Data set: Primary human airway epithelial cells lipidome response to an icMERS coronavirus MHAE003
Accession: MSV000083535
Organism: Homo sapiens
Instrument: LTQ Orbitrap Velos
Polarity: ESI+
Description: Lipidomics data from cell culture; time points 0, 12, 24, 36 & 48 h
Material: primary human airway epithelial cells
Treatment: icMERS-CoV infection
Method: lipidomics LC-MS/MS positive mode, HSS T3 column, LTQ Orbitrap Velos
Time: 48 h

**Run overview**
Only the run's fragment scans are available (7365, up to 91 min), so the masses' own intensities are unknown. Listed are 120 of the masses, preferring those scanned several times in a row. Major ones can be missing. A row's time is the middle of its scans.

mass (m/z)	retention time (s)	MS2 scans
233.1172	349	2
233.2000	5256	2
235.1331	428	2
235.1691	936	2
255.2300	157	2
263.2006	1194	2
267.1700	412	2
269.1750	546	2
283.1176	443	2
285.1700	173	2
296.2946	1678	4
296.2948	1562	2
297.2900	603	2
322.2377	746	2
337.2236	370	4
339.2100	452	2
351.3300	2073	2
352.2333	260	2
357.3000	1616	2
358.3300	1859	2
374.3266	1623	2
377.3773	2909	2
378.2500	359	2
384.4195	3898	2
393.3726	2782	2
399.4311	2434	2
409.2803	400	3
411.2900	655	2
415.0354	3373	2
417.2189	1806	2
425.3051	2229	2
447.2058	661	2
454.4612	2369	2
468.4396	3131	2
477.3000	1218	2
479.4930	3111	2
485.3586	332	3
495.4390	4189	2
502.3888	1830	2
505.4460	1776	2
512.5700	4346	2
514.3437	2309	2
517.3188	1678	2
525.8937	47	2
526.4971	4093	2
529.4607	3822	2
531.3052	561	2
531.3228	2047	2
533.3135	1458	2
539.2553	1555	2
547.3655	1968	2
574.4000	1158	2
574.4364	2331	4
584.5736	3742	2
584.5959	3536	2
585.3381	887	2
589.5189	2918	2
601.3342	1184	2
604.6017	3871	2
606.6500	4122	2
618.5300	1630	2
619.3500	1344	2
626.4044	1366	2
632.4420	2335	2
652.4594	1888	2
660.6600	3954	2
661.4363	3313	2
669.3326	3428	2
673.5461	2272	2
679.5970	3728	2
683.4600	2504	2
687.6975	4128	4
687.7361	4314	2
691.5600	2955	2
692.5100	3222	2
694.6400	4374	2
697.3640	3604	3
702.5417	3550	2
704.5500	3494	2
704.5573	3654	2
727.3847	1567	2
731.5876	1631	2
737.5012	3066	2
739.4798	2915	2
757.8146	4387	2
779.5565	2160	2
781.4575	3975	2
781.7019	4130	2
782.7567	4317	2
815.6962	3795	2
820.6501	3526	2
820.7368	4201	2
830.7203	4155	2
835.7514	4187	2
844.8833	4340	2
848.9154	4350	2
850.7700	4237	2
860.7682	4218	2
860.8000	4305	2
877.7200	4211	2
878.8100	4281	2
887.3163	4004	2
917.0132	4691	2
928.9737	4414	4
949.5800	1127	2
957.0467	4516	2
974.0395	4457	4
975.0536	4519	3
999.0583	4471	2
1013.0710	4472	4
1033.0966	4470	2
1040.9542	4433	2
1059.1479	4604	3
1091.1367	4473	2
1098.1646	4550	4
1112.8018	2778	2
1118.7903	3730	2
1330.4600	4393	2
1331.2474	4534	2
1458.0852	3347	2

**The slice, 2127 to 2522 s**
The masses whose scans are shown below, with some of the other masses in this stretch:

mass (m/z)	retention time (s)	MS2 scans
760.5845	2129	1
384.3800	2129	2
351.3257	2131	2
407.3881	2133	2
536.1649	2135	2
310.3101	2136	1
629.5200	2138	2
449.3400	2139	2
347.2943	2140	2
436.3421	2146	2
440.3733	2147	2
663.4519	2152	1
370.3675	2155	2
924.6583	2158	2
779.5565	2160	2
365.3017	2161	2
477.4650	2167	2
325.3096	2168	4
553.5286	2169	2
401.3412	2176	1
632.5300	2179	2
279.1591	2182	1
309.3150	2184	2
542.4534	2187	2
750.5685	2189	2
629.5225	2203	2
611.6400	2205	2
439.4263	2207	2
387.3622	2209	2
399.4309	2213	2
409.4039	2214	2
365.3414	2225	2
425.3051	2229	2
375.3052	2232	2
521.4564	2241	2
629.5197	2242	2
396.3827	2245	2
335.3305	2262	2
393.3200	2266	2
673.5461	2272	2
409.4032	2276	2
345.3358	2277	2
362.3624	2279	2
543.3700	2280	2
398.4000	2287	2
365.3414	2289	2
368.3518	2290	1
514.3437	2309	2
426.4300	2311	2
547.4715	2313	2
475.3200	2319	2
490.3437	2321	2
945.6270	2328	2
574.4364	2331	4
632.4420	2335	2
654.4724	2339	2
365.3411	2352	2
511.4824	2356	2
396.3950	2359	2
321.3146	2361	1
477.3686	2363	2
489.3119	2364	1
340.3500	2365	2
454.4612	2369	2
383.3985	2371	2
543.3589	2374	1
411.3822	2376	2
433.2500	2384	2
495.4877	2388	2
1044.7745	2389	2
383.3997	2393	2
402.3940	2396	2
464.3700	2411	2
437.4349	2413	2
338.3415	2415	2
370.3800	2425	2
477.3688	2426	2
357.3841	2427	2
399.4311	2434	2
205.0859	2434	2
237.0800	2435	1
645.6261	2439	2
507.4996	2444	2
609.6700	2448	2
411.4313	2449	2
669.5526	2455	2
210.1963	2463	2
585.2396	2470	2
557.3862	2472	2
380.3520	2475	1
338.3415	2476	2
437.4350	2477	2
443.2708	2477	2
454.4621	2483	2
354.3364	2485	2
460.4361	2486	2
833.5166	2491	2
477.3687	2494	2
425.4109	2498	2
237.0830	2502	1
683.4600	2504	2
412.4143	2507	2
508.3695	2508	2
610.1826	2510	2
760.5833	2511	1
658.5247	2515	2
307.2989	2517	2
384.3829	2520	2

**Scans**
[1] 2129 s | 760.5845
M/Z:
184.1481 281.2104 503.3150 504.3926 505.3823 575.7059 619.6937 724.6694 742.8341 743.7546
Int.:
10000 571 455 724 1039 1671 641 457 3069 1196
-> The ion is C42H83NO8P+. A better scan would help confirm this. Much of the strong signal is not assigned to this ion.

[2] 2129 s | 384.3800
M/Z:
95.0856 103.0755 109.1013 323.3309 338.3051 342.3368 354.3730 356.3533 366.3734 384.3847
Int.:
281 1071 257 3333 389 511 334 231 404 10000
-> Best ion formula, uncertain: C24H50NO2+.

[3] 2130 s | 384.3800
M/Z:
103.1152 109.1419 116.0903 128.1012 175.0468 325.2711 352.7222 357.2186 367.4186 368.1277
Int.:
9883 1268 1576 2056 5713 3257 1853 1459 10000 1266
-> Best ion formula, uncertain: C24H50NO2+. A better scan would help confirm this. Much of the strong signal is not assigned to this ion.

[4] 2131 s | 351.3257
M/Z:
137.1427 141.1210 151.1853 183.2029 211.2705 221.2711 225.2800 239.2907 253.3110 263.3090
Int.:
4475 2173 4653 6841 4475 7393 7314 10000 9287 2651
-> The ion is C23H43O2+. A better scan would help confirm this. Much of the strong signal is not assigned to this ion.

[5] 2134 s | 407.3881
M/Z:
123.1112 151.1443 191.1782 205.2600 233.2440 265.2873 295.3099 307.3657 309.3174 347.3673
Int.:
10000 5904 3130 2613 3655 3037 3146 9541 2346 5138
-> Precursor loses C2H4O2 to 347.3673. The ion is C27H51O2+. A better scan would help confirm this.

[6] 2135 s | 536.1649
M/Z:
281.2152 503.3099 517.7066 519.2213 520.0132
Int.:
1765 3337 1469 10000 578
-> Likely siloxane background ion. A better scan would help confirm this.

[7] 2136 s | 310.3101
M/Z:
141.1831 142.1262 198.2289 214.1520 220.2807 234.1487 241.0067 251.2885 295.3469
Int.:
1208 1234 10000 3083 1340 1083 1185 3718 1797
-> Best ion formula, uncertain: C20H40NO+. Much of the strong signal is not assigned to this ion.

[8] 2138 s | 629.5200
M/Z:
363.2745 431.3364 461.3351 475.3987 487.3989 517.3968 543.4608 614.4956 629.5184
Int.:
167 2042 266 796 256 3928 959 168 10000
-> Likely inorganic or metal-containing ion. A better scan would help confirm this.

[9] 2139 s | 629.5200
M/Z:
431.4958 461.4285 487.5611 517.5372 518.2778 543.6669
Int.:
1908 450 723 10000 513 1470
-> Likely inorganic or metal-containing ion. A better scan would help confirm this.

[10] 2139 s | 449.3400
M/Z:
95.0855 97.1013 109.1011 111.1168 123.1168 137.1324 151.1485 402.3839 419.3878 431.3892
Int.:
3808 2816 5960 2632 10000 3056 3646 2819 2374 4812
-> Small ions: 151.1485 C11H19+, 137.1324 C10H17+, 123.1168 C9H15+, 109.1011 C8H13+, 95.0855 C7H11+. No confident formula. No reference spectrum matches.

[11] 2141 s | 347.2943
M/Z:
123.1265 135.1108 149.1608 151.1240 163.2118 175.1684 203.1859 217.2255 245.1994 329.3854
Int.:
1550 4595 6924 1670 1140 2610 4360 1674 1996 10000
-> The ion is C23H39O2+. A better scan would help confirm this. Much of the strong signal is not assigned to this ion.

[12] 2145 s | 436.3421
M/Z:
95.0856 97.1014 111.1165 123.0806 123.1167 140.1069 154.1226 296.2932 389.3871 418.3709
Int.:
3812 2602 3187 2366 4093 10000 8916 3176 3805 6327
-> Best ion formula, uncertain: C26H46NO4+.

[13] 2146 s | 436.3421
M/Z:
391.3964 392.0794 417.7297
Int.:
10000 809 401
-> Best ion formula, uncertain: C26H46NO4+. A better scan would help confirm this. Much of the strong signal is not assigned to this ion.

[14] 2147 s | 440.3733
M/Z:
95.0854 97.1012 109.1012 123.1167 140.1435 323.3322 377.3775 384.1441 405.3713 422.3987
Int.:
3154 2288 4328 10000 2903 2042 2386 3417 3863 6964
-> Best ion formula, uncertain: C26H50NO4+.

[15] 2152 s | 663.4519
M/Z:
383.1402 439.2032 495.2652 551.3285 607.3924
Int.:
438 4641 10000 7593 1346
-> Tris(2,4-di-tert-butylphenyl)phosphate, C42H63O4P, [M+H]+, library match (level 2). SMILES c1(OP(=O)(Oc2ccc(C(C)(C)C)cc2C(C)(C)C)Oc2ccc(C(C)(C)C)cc2C(C)(C)C)ccc(C(C)(C)C)cc1C(C)(C)C

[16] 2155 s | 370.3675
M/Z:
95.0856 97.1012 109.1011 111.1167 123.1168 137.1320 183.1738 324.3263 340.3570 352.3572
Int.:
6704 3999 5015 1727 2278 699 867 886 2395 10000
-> Precursor loses H2O to 352.3572, CH2O to 340.3570. Tentatively 3-hydroxyoctadecanoyl amylamine, CCCCCCCCCCCCCCCC(O)CC(=O)NCCCCC or a related isomer (C23H47NO2, [M+H]+).

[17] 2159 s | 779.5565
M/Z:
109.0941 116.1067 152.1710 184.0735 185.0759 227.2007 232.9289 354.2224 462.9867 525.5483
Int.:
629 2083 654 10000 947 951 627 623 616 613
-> A weak lead: PS 34:1, C40H76NO10P, [M+NH4]+.

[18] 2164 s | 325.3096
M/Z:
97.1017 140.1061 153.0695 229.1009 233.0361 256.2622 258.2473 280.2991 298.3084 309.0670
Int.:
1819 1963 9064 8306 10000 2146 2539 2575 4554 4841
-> Best ion formula, uncertain: C21H41O2+. Another ion of the same compound would help confirm this.

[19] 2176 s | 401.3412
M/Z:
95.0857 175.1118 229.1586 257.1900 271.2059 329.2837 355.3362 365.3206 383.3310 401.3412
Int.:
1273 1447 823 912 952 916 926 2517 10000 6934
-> The ion is C27H45O2+.

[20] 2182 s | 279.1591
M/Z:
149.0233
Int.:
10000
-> Likely formula C16H22O4 ([M+H]+, ion C16H23O4+).

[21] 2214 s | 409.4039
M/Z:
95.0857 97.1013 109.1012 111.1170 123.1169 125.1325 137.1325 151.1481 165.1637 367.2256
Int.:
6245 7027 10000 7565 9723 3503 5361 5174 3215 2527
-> Likely formula C27H52O2 ([M+H]+, ion C27H53O2+).

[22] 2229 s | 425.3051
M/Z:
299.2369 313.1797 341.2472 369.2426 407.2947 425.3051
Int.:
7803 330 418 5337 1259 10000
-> The ion is C28H41O3+.

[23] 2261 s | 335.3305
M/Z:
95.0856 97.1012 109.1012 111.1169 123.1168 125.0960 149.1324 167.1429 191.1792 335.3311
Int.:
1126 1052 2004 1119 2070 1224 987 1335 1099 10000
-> Level 3: related to the [M+H-H2O]+ ion of Lactobacillic acid, CCCCCCC1CC1CCCCCCCCCC(=O)O, with +C4H8 (+56.0626 Da). (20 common, 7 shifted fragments) That gives C23H43O+. The link is tentative.

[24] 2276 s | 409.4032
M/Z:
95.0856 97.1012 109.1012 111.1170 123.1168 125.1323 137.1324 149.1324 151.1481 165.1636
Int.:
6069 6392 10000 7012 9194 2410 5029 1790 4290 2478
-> Likely formula C27H52O2 ([M+H]+, ion C27H53O2+).

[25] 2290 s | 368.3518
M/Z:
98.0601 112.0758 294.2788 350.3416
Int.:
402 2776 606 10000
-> Likely formula C23H45NO2 ([M+H]+, ion C23H46NO2+).
Ranked candidates for C23H45NO2 [M+H]+: CCCCCCCCCCCCCCCCCCNC(=O)CCC(C)=O (in silico), p=10% | N-(3-hydroxypropyl)-3,7,11,15-tetramethylhexadec-2-enamide, CC(=CC(=O)NCCCO)CCCC(C)CCCC(C)CCCC(C)C, p=4% | not listed, p=86%

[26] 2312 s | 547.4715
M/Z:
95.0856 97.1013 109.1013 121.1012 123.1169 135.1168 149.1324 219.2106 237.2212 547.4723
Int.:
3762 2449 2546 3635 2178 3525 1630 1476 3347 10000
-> Likely formula C35H64O5 ([M+H-H2O]+, ion C35H63O4+).

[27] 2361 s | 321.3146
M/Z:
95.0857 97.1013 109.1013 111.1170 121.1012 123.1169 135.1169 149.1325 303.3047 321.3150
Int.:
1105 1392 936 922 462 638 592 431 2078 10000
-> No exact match. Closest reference: Lactobacillic acid, CCCCCCC1CC1CCCCCCCCCC(=O)O ([M+H-H2O]+ 279.2682), shifted by +42.0470 (+C3H6). 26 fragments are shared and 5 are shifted. Ion formula C22H41O+.

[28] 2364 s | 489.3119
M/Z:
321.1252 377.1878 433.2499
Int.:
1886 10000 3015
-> Likely formula C29H45O4P ([M+H]+, ion C29H46O4P+).
Ranked candidates for C29H45O4P [M+H]+: bis(2,4-ditert-butylphenyl) methyl phosphate, COP(=O)(Oc1ccc(C(C)(C)C)cc1C(C)(C)C)Oc1ccc(C(C)(C)C)cc1C(C)(C)C, p=31% | not listed, p=69%

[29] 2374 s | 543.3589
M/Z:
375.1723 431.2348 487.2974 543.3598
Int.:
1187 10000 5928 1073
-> Likely formula C33H51O4P ([M+H]+, ion C33H52O4P+).
Ranked candidates for C33H51O4P [M+H]+: CCC(C)OP1(=O)Oc2c(cc(C(C)(C)C)cc2C(C)(C)C)Cc2cc(C(C)(C)C)cc(C(C)(C)C)c2O1, p=14% | not listed, p=86%

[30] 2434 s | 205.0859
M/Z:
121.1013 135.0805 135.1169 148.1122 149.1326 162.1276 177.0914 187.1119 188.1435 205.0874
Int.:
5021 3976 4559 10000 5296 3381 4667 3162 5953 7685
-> Precursor loses CO to 177.0914. Best ion formula, uncertain: C12H13O3+. The call may need more than this one scan.

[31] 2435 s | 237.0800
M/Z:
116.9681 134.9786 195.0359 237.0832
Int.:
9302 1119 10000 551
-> Likely inorganic or metal-containing ion.

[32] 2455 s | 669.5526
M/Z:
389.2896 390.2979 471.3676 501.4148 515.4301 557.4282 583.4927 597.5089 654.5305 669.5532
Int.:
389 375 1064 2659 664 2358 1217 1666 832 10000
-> Likely inorganic or metal-containing ion. A better scan would help confirm this.

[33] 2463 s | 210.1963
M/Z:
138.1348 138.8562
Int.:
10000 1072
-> The ion is C12H24N3+. A better scan would help confirm this. Much of the strong signal is not assigned to this ion.

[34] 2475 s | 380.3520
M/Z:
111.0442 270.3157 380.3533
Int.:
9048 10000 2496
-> Likely formula C24H45NO2 ([M+H]+, ion C24H46NO2+).
Ranked candidates for C24H45NO2 [M+H]+: CCCCCCCCCCCCCCCCCCNCc1ccc(CO)o1 (in silico), p=23% | not listed, p=77%

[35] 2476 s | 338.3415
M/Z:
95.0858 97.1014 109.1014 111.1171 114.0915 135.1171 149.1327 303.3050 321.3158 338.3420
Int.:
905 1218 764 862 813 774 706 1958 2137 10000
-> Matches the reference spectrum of FA 22:1 amide: C22H43NO, ion [M+H]+. Double-bond position and branching are not determined.

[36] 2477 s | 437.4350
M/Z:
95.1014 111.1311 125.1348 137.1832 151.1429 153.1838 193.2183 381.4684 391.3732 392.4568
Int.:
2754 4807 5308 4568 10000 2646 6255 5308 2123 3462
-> The ion is C29H57O2+. A better scan would help confirm this. Much of the strong signal is not assigned to this ion.

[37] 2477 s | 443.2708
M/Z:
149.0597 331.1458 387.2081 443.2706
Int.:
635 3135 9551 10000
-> Precursor loses C4H8 to 387.2081. Best ion formula, uncertain: C27H40O3P+.

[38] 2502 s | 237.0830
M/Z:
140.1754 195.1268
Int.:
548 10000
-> Likely inorganic or metal-containing ion. A better scan would help confirm this.

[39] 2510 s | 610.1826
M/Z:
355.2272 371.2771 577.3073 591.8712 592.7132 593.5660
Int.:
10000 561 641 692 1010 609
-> Likely siloxane background ion. A better scan would help confirm this.

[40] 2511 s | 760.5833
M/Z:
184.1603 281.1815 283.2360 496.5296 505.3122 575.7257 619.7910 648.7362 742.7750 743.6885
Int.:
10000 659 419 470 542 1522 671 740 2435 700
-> Best ion formula, uncertain: C42H83NO8P+. A better scan would help confirm this. Much of the strong signal is not assigned to this ion.

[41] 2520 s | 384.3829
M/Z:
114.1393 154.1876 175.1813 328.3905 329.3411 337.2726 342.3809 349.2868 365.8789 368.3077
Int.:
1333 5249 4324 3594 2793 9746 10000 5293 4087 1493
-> The ion is C24H50NO2+. Much of the strong signal is not assigned to this ion.

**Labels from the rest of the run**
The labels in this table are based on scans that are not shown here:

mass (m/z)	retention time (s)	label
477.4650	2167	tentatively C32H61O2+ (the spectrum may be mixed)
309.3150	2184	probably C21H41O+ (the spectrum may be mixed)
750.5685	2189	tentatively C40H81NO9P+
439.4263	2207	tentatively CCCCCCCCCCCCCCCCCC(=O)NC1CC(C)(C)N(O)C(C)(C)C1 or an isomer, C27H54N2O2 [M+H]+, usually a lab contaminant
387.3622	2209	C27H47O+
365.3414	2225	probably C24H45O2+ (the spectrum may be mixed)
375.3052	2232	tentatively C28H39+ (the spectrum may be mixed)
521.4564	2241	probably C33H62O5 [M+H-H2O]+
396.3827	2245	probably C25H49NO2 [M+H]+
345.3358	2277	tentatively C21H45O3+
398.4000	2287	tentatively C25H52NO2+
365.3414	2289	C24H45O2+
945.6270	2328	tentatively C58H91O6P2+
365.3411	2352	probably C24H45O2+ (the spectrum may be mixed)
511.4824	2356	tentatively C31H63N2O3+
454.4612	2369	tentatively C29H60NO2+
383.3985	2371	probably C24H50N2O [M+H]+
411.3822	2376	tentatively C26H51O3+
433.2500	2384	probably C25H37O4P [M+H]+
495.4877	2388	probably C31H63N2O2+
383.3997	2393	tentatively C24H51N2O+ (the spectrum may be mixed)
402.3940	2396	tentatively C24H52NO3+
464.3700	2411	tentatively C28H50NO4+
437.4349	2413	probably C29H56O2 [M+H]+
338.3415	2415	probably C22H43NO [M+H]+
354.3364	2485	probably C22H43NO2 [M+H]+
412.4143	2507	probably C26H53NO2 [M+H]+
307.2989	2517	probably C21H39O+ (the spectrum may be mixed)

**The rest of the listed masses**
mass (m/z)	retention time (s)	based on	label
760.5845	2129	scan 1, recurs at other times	probably C42H83NO8P+ (the spectrum may be mixed) (perhaps background, or a peak's tail)
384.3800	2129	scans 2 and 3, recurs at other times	tentatively C24H50NO2+ (perhaps background, or a peak's tail)
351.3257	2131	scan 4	probably C23H43O2+ (the spectrum may be mixed)
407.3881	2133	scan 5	probably C27H51O2+
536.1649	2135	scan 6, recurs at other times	probably a siloxane background ion (perhaps background, or a peak's tail)
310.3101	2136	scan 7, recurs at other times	tentatively C20H40NO+ (the spectrum may be mixed) (perhaps background, or a peak's tail)
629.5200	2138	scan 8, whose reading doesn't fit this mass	unlabelled
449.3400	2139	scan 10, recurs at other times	unlabelled (perhaps background, or a peak's tail)
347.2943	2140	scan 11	probably C23H39O2+ (the spectrum may be mixed)
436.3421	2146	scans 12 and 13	tentatively C26H46NO4+
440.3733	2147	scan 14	tentatively C26H50NO4+
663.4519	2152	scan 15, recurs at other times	putatively Tris(2,4-di-tert-butylphenyl)phosphate, C42H63O4P [M+H]+, usually a lab contaminant (perhaps background, or a peak's tail)
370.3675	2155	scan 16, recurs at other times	tentatively 3-hydroxyoctadecanoyl amylamine or an isomer, C23H47NO2 [M+H]+ (perhaps background, or a peak's tail)
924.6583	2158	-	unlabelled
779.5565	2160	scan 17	tentatively PS 34:1, C40H76NO10P [M+NH4]+
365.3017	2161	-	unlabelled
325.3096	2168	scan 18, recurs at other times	tentatively C21H41O2+ (perhaps background, or a peak's tail)
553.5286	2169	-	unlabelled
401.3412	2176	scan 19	C27H45O2+
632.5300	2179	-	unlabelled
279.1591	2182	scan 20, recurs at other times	probably C16H22O4 [M+H]+ (perhaps background, or a peak's tail)
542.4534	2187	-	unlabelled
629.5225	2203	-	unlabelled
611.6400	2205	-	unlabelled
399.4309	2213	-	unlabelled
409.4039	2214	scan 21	probably C27H52O2 [M+H]+
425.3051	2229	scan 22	C28H41O3+
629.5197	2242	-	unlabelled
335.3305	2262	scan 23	C23H43O+
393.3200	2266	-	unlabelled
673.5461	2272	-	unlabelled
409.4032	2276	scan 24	probably C27H52O2 [M+H]+
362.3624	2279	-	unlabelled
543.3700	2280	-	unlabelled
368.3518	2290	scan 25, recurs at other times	probably C23H45NO2 [M+H]+ (perhaps background, or a peak's tail)
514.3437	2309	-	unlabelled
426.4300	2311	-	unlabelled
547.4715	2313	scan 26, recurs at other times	probably C35H64O5 [M+H-H2O]+ (perhaps background, or a peak's tail)
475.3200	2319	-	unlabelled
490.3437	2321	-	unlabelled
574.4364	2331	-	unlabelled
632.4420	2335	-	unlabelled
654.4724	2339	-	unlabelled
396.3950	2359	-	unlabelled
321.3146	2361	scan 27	C22H41O+
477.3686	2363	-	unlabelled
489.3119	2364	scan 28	probably C29H45O4P [M+H]+
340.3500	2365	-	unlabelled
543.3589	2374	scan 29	probably C33H51O4P [M+H]+
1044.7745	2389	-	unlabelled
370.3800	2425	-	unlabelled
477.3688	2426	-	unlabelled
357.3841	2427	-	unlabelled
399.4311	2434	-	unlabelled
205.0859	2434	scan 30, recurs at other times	tentatively C12H13O3+ (perhaps background, or a peak's tail)
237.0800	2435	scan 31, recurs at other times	probably an inorganic or metal-containing ion (perhaps background, or a peak's tail)
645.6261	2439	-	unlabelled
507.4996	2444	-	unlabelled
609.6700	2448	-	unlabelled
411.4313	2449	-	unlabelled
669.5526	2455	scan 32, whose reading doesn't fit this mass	unlabelled
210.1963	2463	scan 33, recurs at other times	probably C12H24N3+ (the spectrum may be mixed) (perhaps background, or a peak's tail)
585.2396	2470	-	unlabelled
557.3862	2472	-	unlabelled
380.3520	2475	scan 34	probably C24H45NO2 [M+H]+
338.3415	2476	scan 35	putatively FA 22:1 amide, C22H43NO [M+H]+, usually a lab contaminant
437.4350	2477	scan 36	probably C29H57O2+ (the spectrum may be mixed)
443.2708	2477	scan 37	tentatively C27H40O3P+
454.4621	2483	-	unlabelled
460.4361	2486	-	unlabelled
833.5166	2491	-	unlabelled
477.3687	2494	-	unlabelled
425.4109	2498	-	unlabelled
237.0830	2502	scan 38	probably an inorganic or metal-containing ion
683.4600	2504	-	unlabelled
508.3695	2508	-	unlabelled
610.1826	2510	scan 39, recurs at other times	probably a siloxane background ion (perhaps background, or a peak's tail)
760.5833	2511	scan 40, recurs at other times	tentatively C42H83NO8P+ (the spectrum may be mixed) (perhaps background, or a peak's tail)
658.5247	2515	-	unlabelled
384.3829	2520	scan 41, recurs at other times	probably C24H50NO2+ (the spectrum may be mixed) (perhaps background, or a peak's tail)